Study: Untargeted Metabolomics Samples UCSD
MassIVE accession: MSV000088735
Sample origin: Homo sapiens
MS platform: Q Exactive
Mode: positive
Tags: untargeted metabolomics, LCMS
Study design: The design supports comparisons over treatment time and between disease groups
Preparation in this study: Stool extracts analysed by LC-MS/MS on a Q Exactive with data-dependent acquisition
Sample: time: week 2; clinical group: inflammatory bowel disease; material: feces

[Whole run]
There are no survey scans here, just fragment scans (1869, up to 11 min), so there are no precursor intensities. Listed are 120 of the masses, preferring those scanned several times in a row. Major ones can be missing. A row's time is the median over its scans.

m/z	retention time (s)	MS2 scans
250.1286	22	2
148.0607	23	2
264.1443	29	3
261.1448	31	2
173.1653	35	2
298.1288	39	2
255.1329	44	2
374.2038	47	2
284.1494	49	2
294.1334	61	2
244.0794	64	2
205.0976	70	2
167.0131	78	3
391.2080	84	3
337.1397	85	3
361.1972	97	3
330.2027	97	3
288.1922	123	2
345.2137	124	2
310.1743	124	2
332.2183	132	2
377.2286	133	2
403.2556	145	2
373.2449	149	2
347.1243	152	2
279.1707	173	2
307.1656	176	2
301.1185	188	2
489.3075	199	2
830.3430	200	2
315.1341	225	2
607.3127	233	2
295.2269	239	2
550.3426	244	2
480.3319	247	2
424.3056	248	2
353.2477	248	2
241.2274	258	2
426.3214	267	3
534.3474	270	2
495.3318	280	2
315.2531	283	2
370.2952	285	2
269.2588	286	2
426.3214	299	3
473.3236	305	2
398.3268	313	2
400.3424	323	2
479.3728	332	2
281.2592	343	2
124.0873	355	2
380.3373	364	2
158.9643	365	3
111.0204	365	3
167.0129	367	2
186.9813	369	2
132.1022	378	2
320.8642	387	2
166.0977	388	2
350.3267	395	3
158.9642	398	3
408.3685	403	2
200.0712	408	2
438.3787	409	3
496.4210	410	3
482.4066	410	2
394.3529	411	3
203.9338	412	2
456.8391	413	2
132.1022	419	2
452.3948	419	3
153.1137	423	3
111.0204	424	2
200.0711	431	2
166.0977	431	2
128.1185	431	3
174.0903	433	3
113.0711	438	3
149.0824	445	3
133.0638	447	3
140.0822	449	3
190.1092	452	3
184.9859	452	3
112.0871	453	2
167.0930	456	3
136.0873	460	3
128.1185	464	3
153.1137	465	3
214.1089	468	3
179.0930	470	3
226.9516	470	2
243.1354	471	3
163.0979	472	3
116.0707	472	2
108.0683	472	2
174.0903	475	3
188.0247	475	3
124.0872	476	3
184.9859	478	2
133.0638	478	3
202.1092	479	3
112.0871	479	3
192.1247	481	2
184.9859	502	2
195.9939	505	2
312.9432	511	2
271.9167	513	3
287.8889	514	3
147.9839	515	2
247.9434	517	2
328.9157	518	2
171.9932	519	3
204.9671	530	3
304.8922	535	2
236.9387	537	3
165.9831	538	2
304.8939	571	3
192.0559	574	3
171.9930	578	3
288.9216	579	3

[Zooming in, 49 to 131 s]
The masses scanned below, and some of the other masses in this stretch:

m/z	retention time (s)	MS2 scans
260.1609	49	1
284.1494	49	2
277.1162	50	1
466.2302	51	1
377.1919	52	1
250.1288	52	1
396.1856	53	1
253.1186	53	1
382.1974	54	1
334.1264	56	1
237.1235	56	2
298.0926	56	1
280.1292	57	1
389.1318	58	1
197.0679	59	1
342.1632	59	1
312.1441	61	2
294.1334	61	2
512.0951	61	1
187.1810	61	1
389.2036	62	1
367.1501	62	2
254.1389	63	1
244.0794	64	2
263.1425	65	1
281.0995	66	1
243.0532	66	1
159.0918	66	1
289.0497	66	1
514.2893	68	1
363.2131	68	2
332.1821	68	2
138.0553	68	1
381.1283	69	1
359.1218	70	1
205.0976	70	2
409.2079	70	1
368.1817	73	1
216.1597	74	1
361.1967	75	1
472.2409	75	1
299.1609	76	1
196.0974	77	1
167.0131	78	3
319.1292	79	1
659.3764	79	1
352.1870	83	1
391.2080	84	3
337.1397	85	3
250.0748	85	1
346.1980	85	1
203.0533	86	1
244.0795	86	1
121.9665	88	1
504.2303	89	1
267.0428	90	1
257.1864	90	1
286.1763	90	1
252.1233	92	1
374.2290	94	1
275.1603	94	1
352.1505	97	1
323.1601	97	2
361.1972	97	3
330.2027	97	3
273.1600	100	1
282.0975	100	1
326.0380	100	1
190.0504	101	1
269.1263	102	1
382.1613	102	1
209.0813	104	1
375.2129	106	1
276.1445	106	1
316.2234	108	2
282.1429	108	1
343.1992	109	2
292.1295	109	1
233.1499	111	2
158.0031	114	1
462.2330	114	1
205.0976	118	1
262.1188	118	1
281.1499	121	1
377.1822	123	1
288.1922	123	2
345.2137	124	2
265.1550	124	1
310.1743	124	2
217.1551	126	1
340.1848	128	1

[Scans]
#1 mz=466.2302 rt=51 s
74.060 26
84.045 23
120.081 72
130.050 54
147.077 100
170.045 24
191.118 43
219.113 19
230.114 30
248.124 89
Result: C21H32N5O7+; most likely C21H31N5O7 as [M+H]+. No structure assigned. Class: Polypeptides.
Annotated peaks: 74.060 = C3H8NO+ | 84.045 = C4H6NO+ | 120.081 = C8H10N+ | 130.050 = C5H8NO3+ | 147.077 = C5H11N2O3+ | 170.045 = C7H8NO4+ | 191.118 = C11H15N2O+ | 219.113 = C12H15N2O2+ | 230.114 = C9H16N3O4+ | 248.124 = C9H18N3O5+
Chance of each structure for C21H31N5O7 [M+H]+: CC(N)C(=O)NC(Cc1ccccc1)C(=O)NC(C(=O)NC(CCC(N)=O)C(=O)O)C(C)O (in silico), p=9% | CC(NC(=O)C(N)Cc1ccccc1)C(=O)NC(C(=O)NC(CCC(N)=O)C(=O)O)C(C)O (in silico), p=5% | something else, p=86%

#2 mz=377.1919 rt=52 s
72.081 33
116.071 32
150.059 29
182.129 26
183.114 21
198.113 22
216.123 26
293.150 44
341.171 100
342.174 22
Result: C16H29N2O8+; most likely C16H28N2O8 as [M+H]+. No structure assigned. A better scan would help confirm this.
Annotated peaks: 72.081 = C4H10N+ | 116.071 = C5H10NO2+ | 183.114 = C9H15N2O2+ | 198.113 = C10H16NO3+ | 216.123 = C10H18NO4+ | 293.150 = C15H21N2O4+ | 341.171 = C16H25N2O6+
Chance of each structure for C16H28N2O8 [M+H]+: CC(C)C(NCC(=O)C(O)C(O)C(O)CO)C(=O)N1CCCC1C(=O)O (in silico), p=7% | CC(C)C(NCC1(O)OC(CO)C(O)C1O)C(=O)N1CCCC1C(=O)O (in silico), p=4% | something else, p=89%

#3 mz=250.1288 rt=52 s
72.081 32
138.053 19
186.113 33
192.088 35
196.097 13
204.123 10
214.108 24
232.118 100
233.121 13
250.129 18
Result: C10H20NO6+; most likely C10H19NO6 as [M+H]+. No structure assigned.
Annotated peaks: 72.081 = C4H10N+ | 186.113 = C9H16NO3+ | 196.097 = C10H14NO3+ | 204.123 = C9H18NO4+ | 214.108 = C10H16NO4+ | 232.118 = C10H18NO5+ | 250.129 = C10H20NO6+ (precursor)
Chance of each structure for C10H19NO6 [M+H]+: CC(C)C(NCC1(O)OCC(O)C1O)C(=O)O (in silico), p=12% | CC(C)C(NCC(=O)C(O)C(O)CO)C(=O)O, p=8% | something else, p=80%

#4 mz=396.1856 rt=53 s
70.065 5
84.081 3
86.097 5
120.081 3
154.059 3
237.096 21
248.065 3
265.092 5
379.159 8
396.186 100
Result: C15H27N5NaO6+; most likely C15H27N5O6 as [M+Na]+. No structure assigned.
Annotated peaks: 70.065 = C4H8N+ | 84.081 = C5H10N+ | 86.097 = C5H12N+ | 120.081 = C8H10N+ | 154.059 = C4H9N3NaO2+ | 237.096 = C8H14N4NaO3+ | 248.065 = C9H11N3NaO4+ | 265.092 = C9H14N4NaO4+ | 379.159 = C15H24N4NaO6+ | 396.186 = C15H27N5NaO6+ (precursor)

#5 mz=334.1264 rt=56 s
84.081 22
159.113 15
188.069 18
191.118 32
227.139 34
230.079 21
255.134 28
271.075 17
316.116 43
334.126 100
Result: Best ion formula, uncertain: C15H21NNaO6+.
Annotated peaks: 84.081 = C5H10N+ | 188.069 = C9H11NNaO2+ | 230.079 = C11H13NNaO3+ | 316.116 = C15H19NNaO5+ | 334.126 = C15H21NNaO6+ (precursor)

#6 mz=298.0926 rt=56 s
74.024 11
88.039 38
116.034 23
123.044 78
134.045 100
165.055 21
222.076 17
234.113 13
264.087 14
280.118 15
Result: Likely 2-[3-(3,4-dihydroxyphenyl)propanoylamino]butanedioic acid, O=C(O)CC(NC(=O)CCc1ccc(O)c(O)c1)C(=O)O (C13H15NO7, [M+H]+).
Annotated peaks: 74.024 = C2H4NO2+ | 88.039 = C3H6NO2+ | 116.034 = C4H6NO3+ | 123.044 = C7H7O2+ (piece *Cc1ccc(O)c(O)c1) | 134.045 = C4H8NO4+ (piece *NC(CC(=O)O)C(=O)O) | 165.055 = C9H9O3+ (piece *C(=O)CCc1ccc(O)c(O)c1) | 222.076 = C11H12NO4+
Chance of each structure for C13H15NO7 [M+H]+: 2-[3-(3,4-dihydroxyphenyl)propanoylamino]butanedioic acid, O=C(O)CC(NC(=O)CCc1ccc(O)c(O)c1)C(=O)O, p=72% | 2-[3-(2,3-dihydroxyphenyl)propanoylamino]butanedioic acid, O=C(O)CC(NC(=O)CCc1cccc(O)c1O)C(=O)O, p=5% | something else, p=23%

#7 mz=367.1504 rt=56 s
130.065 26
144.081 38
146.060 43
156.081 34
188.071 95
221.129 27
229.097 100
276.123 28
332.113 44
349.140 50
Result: Tentative: 1-beta-D-Glucopyranosyl-L-tryptophan (C17H22N2O7, [M+H]+), NC(Cc1cn(C2OC(CO)C(O)C(O)C2O)c2ccccc12)C(=O)O, or a close isomer.
Annotated peaks: 130.065 = C9H8N+ | 144.081 = C10H10N+ | 146.060 = C9H8NO+ | 156.081 = C11H10N+ | 188.071 = C11H10NO2+ | 229.097 = C13H13N2O2+ | 276.123 = C15H18NO4+ | 332.113 = C17H18NO6+

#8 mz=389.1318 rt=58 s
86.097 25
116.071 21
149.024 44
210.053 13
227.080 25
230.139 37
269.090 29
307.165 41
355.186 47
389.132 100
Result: Appears at about the same time as scan 7, and together they fit one molecule, C17H22N2O7, as [M+H]+ there and [M+Na]+ here. The ion is then C17H22N2NaO7+.
Annotated peaks: 86.097 = C5H12N+ | 116.071 = C5H10NO2+ | 149.024 = C8H5O3+ | 210.053 = C11H9NNaO2+ | 227.080 = C11H12N2NaO2+ | 230.139 = C11H20NO4+ | 269.090 = C13H14N2NaO3+ | 389.132 = C17H22N2NaO7+ (precursor)

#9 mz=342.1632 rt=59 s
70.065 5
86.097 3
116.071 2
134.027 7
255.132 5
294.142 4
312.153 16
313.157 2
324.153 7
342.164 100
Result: C13H25N3NaO6+; most likely C13H25N3O6 as [M+Na]+. No structure assigned.
Annotated peaks: 70.065 = C4H8N+ | 86.097 = C5H12N+ | 116.071 = C5H10NO2+ | 255.132 = C10H20N2NaO4+ | 294.142 = C12H21N3NaO4+ | 312.153 = C12H23N3NaO5+ | 324.153 = C13H23N3NaO5+ | 342.164 = C13H25N3NaO6+ (precursor)

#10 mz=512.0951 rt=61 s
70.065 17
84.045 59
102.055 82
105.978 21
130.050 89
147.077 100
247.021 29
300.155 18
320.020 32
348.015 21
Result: Ranked ion formulas (unconfirmed): C15H24N5O11P2+, score 0.60; C24H22N3O6S2+, score 0.17. If right, neutral C15H23N5O11P2, [M+H]+. Under C15H24N5O11P2+: assigned ions: 348.015 C10H12N3O7P2+, 320.020 C9H12N3O6P2+, 300.155 C13H22N3O5+, 147.077 C5H11N2O3+, 130.050 C5H8NO3+, 105.978 CNO5+, 102.055 C4H8NO2+, 84.045 C4H6NO+, 70.065 C4H8N+. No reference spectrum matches.

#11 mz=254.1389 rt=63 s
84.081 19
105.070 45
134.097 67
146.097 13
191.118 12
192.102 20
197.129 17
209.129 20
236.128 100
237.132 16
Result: C13H20NO4+; most likely C13H19NO4 as [M+H]+. No structure assigned.
Annotated peaks: 84.081 = C5H10N+ | 105.070 = C8H9+ | 134.097 = C9H12N+ | 146.097 = C10H12N+ | 192.102 = C11H14NO2+ | 236.128 = C13H18NO3+

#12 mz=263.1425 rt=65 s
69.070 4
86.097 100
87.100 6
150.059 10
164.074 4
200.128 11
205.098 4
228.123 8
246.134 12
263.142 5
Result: C11H23N2O3S+; most likely C11H22N2O3S as [M+H]+. No structure assigned.
Annotated peaks: 69.070 = C5H9+ | 86.097 = C5H12N+ | 150.059 = C5H12NO2S+ | 164.074 = C6H14NO2S+ | 200.128 = C10H18NO3+ | 263.142 = C11H23N2O3S+ (precursor)

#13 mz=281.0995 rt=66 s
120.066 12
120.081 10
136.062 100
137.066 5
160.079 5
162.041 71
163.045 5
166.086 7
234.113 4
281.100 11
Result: C10H13N6O4+; most likely C10H12N6O4 as [M+H]+. No structure assigned.
Annotated peaks: 120.066 = C4H10NO3+ | 136.062 = C5H6N5+ | 162.041 = C6H4N5O+ | 281.100 = C10H13N6O4+ (precursor)
Chance of each structure for C10H12N6O4 [M+H]+: 3-hydroxy-2-(7H-purin-6-ylcarbamoylamino)butanoic acid, CC(O)C(NC(=O)Nc1ncnc2nc[nH]c12)C(=O)O, p=47% | something else, p=53%

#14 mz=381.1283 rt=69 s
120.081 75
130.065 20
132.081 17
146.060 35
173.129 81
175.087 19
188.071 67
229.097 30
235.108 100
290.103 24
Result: By mass alone: 173.129 C8H17N2O2+, 132.081 C9H10N+, 130.065 C9H8N+, 120.081 C8H10N+. Possible markers: 130.065 (indole methylene), 120.081 (phenylalanine immonium). Ranked ion formulas (unconfirmed): C18H22FN2O4S+, score 0.38; C17H21N2O8+, score 0.24. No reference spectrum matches.

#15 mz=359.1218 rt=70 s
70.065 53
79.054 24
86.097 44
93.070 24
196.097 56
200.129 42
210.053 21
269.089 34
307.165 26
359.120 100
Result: C16H20N2NaO6+; most likely C16H20N2O6 as [M+Na]+. No structure assigned. Another ion of the same compound would help confirm this.
Annotated peaks: 70.065 = C4H8N+ | 79.054 = C6H7+ | 86.097 = C5H12N+ | 93.070 = C7H9+ | 196.097 = C10H14NO3+ | 200.129 = C10H18NO3+ | 210.053 = C11H9NNaO2+ | 269.089 = C13H14N2NaO3+ | 359.120 = C16H20N2NaO6+ (precursor)

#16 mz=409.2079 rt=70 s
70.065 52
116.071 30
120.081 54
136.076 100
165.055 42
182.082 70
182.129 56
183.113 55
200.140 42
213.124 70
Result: C19H29N4O6+; most likely C19H28N4O6 as [M+H]+. No structure assigned.
Annotated peaks: 70.065 = C4H8N+ | 116.071 = C5H10NO2+ | 120.081 = C8H10N+ | 136.076 = C8H10NO+ | 165.055 = C9H9O3+ | 182.082 = C9H12NO3+ | 182.129 = C9H16N3O+ | 183.113 = C9H15N2O2+ | 200.140 = C9H18N3O2+ | 213.124 = C10H17N2O3+
Chance of each structure for C19H28N4O6 [M+H]+: Gln-Val-Tyr, CC(C)C(NC(=O)C(N)CCC(N)=O)C(=O)NC(Cc1ccc(O)cc1)C(=O)O, p=44% | something else, p=56%

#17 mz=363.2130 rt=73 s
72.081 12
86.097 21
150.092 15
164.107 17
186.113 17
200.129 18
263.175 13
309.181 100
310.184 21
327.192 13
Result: C16H31N2O7+; most likely C16H30N2O7 as [M+H]+. No structure assigned.
Annotated peaks: 72.081 = C4H10N+ | 86.097 = C5H12N+ | 150.092 = C9H12NO+ | 164.107 = C10H14NO+ | 186.113 = C9H16NO3+ | 200.129 = C10H18NO3+ | 263.175 = C15H23N2O2+ | 309.181 = C16H25N2O4+ | 327.192 = C16H27N2O5+

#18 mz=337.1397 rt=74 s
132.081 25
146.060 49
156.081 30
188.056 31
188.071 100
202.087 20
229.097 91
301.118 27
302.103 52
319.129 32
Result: C16H21N2O6+; most likely C16H20N2O6 as [M+H]+. No structure assigned.
Annotated peaks: 132.081 = C9H10N+ | 146.060 = C9H8NO+ | 156.081 = C11H10N+ | 188.056 = C7H10NO5+ | 188.071 = C11H10NO2+ | 202.087 = C12H12NO2+ | 229.097 = C13H13N2O2+ | 301.118 = C16H17N2O4+ | 302.103 = C16H16NO5+ | 319.129 = C16H19N2O5+
Chance of each structure for C16H20N2O6 [M+H]+: NC(Cc1cn(C2OCC(O)C(O)C2O)c2ccccc12)C(=O)O, p=8% | NC(Cc1c(C2OCC(O)C(O)C2O)[nH]c2ccccc12)C(=O)O, p=8% | NC(Cc1cn(C2OC(CO)C(O)C2O)c2ccccc12)C(=O)O (in silico), p=5% | O=C(O)C1Cc2c([nH]c3ccccc23)C(C(O)C(O)C(O)CO)N1, p=5% | something else, p=74%

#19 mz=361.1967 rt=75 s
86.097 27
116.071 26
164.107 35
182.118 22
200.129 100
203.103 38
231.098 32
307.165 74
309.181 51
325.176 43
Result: C16H29N2O7+; most likely C16H28N2O7 as [M+H]+. No structure assigned.
Annotated peaks: 86.097 = C5H12N+ | 116.071 = C5H10NO2+ | 164.107 = C10H14NO+ | 182.118 = C10H16NO2+ | 200.129 = C10H18NO3+ | 203.103 = C8H15N2O4+ | 231.098 = C9H15N2O5+ | 307.165 = C16H23N2O4+ | 325.176 = C16H25N2O5+

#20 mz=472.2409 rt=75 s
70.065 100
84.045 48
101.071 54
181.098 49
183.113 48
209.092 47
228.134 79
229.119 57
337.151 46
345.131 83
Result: C20H34N5O8+; most likely C20H33N5O8 as [M+H]+. No structure assigned.
Annotated peaks: 70.065 = C4H8N+ | 84.045 = C4H6NO+ | 101.071 = C4H9N2O+ | 181.098 = C9H13N2O2+ | 183.113 = C9H15N2O2+ | 209.092 = C10H13N2O3+ | 228.134 = C10H18N3O3+ | 229.119 = C10H17N2O4+ | 337.151 = C15H21N4O5+ | 345.131 = C14H21N2O8+
Chance of each structure for C20H33N5O8 [M+H]+: CC(C)C(NC(=O)C(CCC(N)=O)NC(=O)C1CCCN1C(=O)C(N)CCC(=O)O)C(=O)O (in silico), p=17% | something else, p=83%

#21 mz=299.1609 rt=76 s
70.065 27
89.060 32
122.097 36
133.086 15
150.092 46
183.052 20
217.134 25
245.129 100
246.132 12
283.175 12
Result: Best ion formula, uncertain: C14H23N2O5+.
Annotated peaks: 70.065 = C4H8N+ | 89.060 = C4H9O2+ | 122.097 = C8H12N+ | 133.086 = C6H13O3+ | 150.092 = C9H12NO+ | 217.134 = C13H17N2O+ | 245.129 = C14H17N2O2+

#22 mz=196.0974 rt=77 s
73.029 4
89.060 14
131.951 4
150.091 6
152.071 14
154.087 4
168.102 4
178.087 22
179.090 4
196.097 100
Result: Composition C10H14NO3+; not identified further.
Annotated peaks: 73.029 = C3H5O2+ | 89.060 = C4H9O2+ | 150.091 = C9H12NO+ | 152.071 = C8H10NO2+ | 154.087 = C8H12NO2+ | 168.102 = C9H14NO2+ | 178.087 = C10H12NO2+ | 196.097 = C10H14NO3+ (precursor)

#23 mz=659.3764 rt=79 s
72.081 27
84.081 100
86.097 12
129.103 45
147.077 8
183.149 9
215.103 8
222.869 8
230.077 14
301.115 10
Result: By mass alone: 147.077 C5H11N2O3+, 129.103 C6H13N2O+, 86.097 C5H12N+, 84.081 C5H10N+, 72.081 C4H10N+. Possible markers: 84.081 (lysine or pipecolate immonium). No formula scored well. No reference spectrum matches.

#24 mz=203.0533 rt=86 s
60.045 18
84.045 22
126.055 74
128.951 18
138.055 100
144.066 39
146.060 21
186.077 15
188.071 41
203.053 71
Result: By mass alone: 138.055 C7H8NO2+, 126.055 C6H8NO2+, 84.045 C4H6NO+, 60.045 C2H6NO+. Possible markers: 84.045 (glutamate or glutamine fragment). No formula scored well. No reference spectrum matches.

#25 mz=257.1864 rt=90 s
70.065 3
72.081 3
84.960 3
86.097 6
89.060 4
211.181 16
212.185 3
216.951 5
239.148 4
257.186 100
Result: Composition C13H25N2O3+; not identified further.
Annotated peaks: 70.065 = C4H8N+ | 72.081 = C4H10N+ | 86.097 = C5H12N+ | 211.181 = C12H23N2O+ | 257.186 = C13H25N2O3+ (precursor)

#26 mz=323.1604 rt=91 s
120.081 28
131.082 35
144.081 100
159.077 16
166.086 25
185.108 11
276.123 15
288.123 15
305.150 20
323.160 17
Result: C16H23N2O5+; most likely C16H22N2O5 as [M+H]+. No structure assigned.
Annotated peaks: 120.081 = C8H10N+ | 131.082 = C5H11N2O2+ | 144.081 = C10H10N+ | 159.077 = C6H11N2O3+ | 166.086 = C9H12NO2+ | 185.108 = C12H13N2+ | 276.123 = C15H18NO4+ | 288.123 = C16H18NO4+ | 305.150 = C16H21N2O4+ | 323.160 = C16H23N2O5+ (precursor)

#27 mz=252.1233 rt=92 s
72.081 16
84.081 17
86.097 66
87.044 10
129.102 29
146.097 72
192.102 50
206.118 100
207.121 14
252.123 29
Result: C13H18NO4+; most likely C13H17NO4 as [M+H]+. No structure assigned. Class: Carboxylic acids and derivatives.
Annotated peaks: 72.081 = C4H10N+ | 84.081 = C5H10N+ | 86.097 = C5H12N+ | 87.044 = C4H7O2+ | 146.097 = C10H12N+ | 192.102 = C11H14NO2+ | 206.118 = C12H16NO2+ | 252.123 = C13H18NO4+ (precursor)

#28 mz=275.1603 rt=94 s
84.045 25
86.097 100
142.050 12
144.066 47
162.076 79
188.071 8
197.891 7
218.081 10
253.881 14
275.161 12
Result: C12H23N2O5+; most likely C12H22N2O5 as [M+H]+. No structure assigned.
Annotated peaks: 84.045 = C4H6NO+ | 86.097 = C5H12N+ | 142.050 = C6H8NO3+ | 144.066 = C6H10NO3+ | 162.076 = C6H12NO4+ | 275.161 = C12H23N2O5+ (precursor)
Chance of each structure for C12H22N2O5 [M+H]+: COC(=O)C(CCC(=O)O)NC(=O)C(N)CC(C)C (in silico), p=11% | something else, p=89%

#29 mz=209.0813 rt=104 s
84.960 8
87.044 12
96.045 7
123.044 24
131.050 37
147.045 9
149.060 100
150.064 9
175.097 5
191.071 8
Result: Composition C11H13O4+; not identified further.
Annotated peaks: 87.044 = C4H7O2+ | 123.044 = C7H7O2+ | 131.050 = C9H7O+ | 147.045 = C9H7O2+ | 149.060 = C9H9O2+ | 191.071 = C11H11O3+

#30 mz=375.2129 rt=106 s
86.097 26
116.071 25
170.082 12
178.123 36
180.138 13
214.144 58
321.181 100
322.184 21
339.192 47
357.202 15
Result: C17H31N2O7+; most likely C17H30N2O7 as [M+H]+. No structure assigned.
Annotated peaks: 86.097 = C5H12N+ | 116.071 = C5H10NO2+ | 170.082 = C8H12NO3+ | 178.123 = C11H16NO+ | 180.138 = C11H18NO+ | 214.144 = C11H20NO3+ | 321.181 = C17H25N2O4+ | 339.192 = C17H27N2O5+ | 357.202 = C17H29N2O6+

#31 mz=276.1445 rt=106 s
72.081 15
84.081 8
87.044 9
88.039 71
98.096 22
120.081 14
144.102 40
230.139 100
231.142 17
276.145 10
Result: C12H22NO6+; most likely C12H21NO6 as [M+H]+. No structure assigned.
Annotated peaks: 72.081 = C4H10N+ | 84.081 = C5H10N+ | 87.044 = C4H7O2+ | 88.039 = C3H6NO2+ | 98.096 = C6H12N+ | 120.081 = C8H10N+ | 144.102 = C7H14NO2+ | 230.139 = C11H20NO4+ | 276.145 = C12H22NO6+ (precursor)

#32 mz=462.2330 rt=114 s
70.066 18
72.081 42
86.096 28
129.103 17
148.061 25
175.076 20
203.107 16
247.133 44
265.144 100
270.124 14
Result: Best ion formula, uncertain: C21H36NO10+.
Annotated peaks: 175.076 = C11H11O2+ | 203.107 = C13H15O2+ | 247.133 = C15H19O3+ | 265.144 = C15H21O4+

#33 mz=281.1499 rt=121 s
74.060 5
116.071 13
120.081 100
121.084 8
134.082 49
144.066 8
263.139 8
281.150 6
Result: C14H21N2O4+; most likely C14H20N2O4 as [M+H]+. No structure assigned.
Annotated peaks: 74.060 = C3H8NO+ | 116.071 = C5H10NO2+ | 120.081 = C8H10N+ | 134.082 = C5H12NO3+ | 144.066 = C6H10NO3+ | 263.139 = C14H19N2O3+ | 281.150 = C14H21N2O4+ (precursor)
Chance of each structure for C14H20N2O4 [M+H]+: COC(=O)C(NC(=O)C(N)Cc1ccccc1)C(C)O (in silico), p=21% | something else, p=79%

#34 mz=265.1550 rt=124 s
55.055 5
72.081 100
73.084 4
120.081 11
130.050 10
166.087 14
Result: [M+H]+ of Valylphenylalanine (C14H20N2O3); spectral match. CC(C)C(N)C(=O)NC(Cc1ccccc1)C(=O)O.
Annotated peaks: 55.055 = C4H7+ | 72.081 = C4H10N+ valine immonium | 120.081 = C8H10N+ phenylalanine immonium | 166.087 = C9H12NO2+ (piece *NC(Cc1ccccc1)C(=O)O)

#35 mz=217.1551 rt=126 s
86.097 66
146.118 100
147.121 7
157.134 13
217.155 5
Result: C10H21N2O3+; most likely C10H20N2O3 as [M+H]+. No structure assigned.
Annotated peaks: 86.097 = C5H12N+ | 146.118 = C7H16NO2+ | 157.134 = C8H17N2O+ | 217.155 = C10H21N2O3+ (precursor)

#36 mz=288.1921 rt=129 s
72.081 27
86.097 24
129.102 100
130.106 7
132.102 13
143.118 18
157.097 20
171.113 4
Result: C13H26N3O4+; most likely C13H25N3O4 as [M+H]+. No structure assigned.
Annotated peaks: 72.081 = C4H10N+ | 86.097 = C5H12N+ | 129.102 = C6H13N2O+ | 132.102 = C6H14NO2+ | 143.118 = C7H15N2O+ | 157.097 = C7H13N2O2+ | 171.113 = C8H15N2O2+
Chance of each structure for C13H25N3O4 [M+H]+: Gly-Val-Leu, CC(C)CC(NC(=O)C(NC(=O)CN)C(C)C)C(=O)O, p=32% | Gly-Val-Ile, CCC(C)C(NC(=O)C(NC(=O)CN)C(C)C)C(=O)O, p=7% | something else, p=61%

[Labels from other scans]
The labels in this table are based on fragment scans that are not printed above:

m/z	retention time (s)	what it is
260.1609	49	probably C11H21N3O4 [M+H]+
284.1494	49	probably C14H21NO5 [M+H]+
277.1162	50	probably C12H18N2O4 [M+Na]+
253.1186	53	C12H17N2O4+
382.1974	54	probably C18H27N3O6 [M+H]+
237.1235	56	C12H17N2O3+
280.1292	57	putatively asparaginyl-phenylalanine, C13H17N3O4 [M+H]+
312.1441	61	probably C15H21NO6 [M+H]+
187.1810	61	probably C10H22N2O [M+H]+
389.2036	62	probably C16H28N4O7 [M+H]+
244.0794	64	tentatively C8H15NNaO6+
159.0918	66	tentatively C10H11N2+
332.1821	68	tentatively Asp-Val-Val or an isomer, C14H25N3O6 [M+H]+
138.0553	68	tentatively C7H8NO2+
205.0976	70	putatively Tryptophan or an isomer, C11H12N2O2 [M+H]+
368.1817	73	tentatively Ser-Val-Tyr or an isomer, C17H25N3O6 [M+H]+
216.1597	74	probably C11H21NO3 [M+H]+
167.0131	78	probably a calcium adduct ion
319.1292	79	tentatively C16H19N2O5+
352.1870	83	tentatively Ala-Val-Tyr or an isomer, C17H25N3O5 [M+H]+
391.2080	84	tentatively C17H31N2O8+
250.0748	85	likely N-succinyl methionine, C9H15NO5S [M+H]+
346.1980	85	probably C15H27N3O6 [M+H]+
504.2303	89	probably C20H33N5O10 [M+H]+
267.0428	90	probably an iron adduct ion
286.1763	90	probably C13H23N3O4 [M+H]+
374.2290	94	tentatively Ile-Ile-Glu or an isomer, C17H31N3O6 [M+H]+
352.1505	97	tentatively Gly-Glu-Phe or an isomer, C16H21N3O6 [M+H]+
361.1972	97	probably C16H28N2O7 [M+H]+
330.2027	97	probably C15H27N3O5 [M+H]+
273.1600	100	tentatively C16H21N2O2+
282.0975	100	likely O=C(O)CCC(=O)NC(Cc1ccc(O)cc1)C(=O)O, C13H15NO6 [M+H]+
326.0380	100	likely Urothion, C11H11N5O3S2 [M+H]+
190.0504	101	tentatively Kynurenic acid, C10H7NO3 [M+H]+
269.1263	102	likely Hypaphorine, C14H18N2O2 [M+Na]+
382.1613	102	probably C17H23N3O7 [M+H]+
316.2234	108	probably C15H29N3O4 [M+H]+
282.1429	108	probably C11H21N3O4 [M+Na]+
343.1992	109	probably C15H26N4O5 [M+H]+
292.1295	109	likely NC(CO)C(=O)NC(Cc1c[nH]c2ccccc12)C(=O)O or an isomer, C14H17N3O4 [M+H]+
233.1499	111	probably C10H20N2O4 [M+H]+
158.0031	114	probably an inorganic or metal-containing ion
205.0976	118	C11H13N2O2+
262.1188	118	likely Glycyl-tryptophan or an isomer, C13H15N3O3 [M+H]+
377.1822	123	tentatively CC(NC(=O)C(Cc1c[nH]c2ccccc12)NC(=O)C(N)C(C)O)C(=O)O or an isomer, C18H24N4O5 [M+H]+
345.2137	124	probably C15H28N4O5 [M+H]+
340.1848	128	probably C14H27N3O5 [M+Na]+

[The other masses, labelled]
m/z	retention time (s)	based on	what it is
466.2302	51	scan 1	probably C21H31N5O7 [M+H]+
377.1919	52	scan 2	probably C16H28N2O8 [M+H]+
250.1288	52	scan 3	probably C10H19NO6 [M+H]+
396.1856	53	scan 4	probably C15H27N5O6 [M+Na]+
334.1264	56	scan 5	tentatively C15H21NNaO6+
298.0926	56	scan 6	likely 2-[3-(3,4-dihydroxyphenyl)propanoylamino]butanedioic acid, C13H15NO7 [M+H]+
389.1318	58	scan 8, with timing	probably [M+Na]+ of the molecule that gives 367.1501 (tentatively 1-beta-D-Glucopyranosyl-L-tryptophan or an isomer)
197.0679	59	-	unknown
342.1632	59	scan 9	probably C13H25N3O6 [M+Na]+
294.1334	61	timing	probably [M+H-H2O]+ of the molecule that gives 312.1441 (C15H21NO6)
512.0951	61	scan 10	unknown
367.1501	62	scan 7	tentatively 1-beta-D-Glucopyranosyl-L-tryptophan or an isomer, C17H22N2O7 [M+H]+
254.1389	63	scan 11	probably C13H19NO4 [M+H]+
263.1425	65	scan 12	probably C11H22N2O3S [M+H]+
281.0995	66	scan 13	probably C10H12N6O4 [M+H]+
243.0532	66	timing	probably [M+K]+ of the molecule that gives 205.0976 (putatively Tryptophan or an isomer)
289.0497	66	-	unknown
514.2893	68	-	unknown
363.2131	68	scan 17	probably C16H30N2O7 [M+H]+
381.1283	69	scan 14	unknown
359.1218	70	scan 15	probably C16H20N2O6 [M+Na]+
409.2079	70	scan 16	probably C19H28N4O6 [M+H]+
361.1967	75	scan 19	probably C16H28N2O7 [M+H]+
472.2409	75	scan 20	probably C20H33N5O8 [M+H]+
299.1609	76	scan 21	tentatively C14H23N2O5+
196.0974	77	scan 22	C10H14NO3+
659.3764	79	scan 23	unknown
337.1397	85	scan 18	probably C16H20N2O6 [M+H]+
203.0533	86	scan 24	unknown
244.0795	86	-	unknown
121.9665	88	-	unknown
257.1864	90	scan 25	C13H25N2O3+
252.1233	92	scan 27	probably C13H17NO4 [M+H]+
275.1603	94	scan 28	probably C12H22N2O5 [M+H]+
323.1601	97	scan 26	probably C16H22N2O5 [M+H]+
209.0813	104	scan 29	C11H13O4+
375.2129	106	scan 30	probably C17H30N2O7 [M+H]+
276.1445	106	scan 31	probably C12H21NO6 [M+H]+
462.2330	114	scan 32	tentatively C21H36NO10+
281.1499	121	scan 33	probably C14H20N2O4 [M+H]+
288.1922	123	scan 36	probably C13H25N3O4 [M+H]+
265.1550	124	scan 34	putatively Valylphenylalanine, C14H20N2O3 [M+H]+
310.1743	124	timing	probably [M+Na]+ of the molecule that gives 288.1922 (C13H25N3O4)
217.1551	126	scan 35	probably C10H20N2O3 [M+H]+

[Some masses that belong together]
- At 61 s, 2 masses probably come from one molecule, C15H21NO6: 312.1441 [M+H]+ and 294.1334 [M+H-H2O]+.
- At 62 s, 2 masses probably come from one molecule, tentatively 1-beta-D-Glucopyranosyl-L-tryptophan or an isomer (C17H22N2O7): 367.1501 [M+H]+ and 389.1318 [M+Na]+.
- At 70 s, 2 masses probably come from one molecule, putatively Tryptophan or an isomer (C11H12N2O2): 205.0976 [M+H]+ and 243.0532 [M+K]+.
- At 123 s, 2 masses probably come from one molecule, C13H25N3O4: 288.1922 [M+H]+ and 310.1743 [M+Na]+.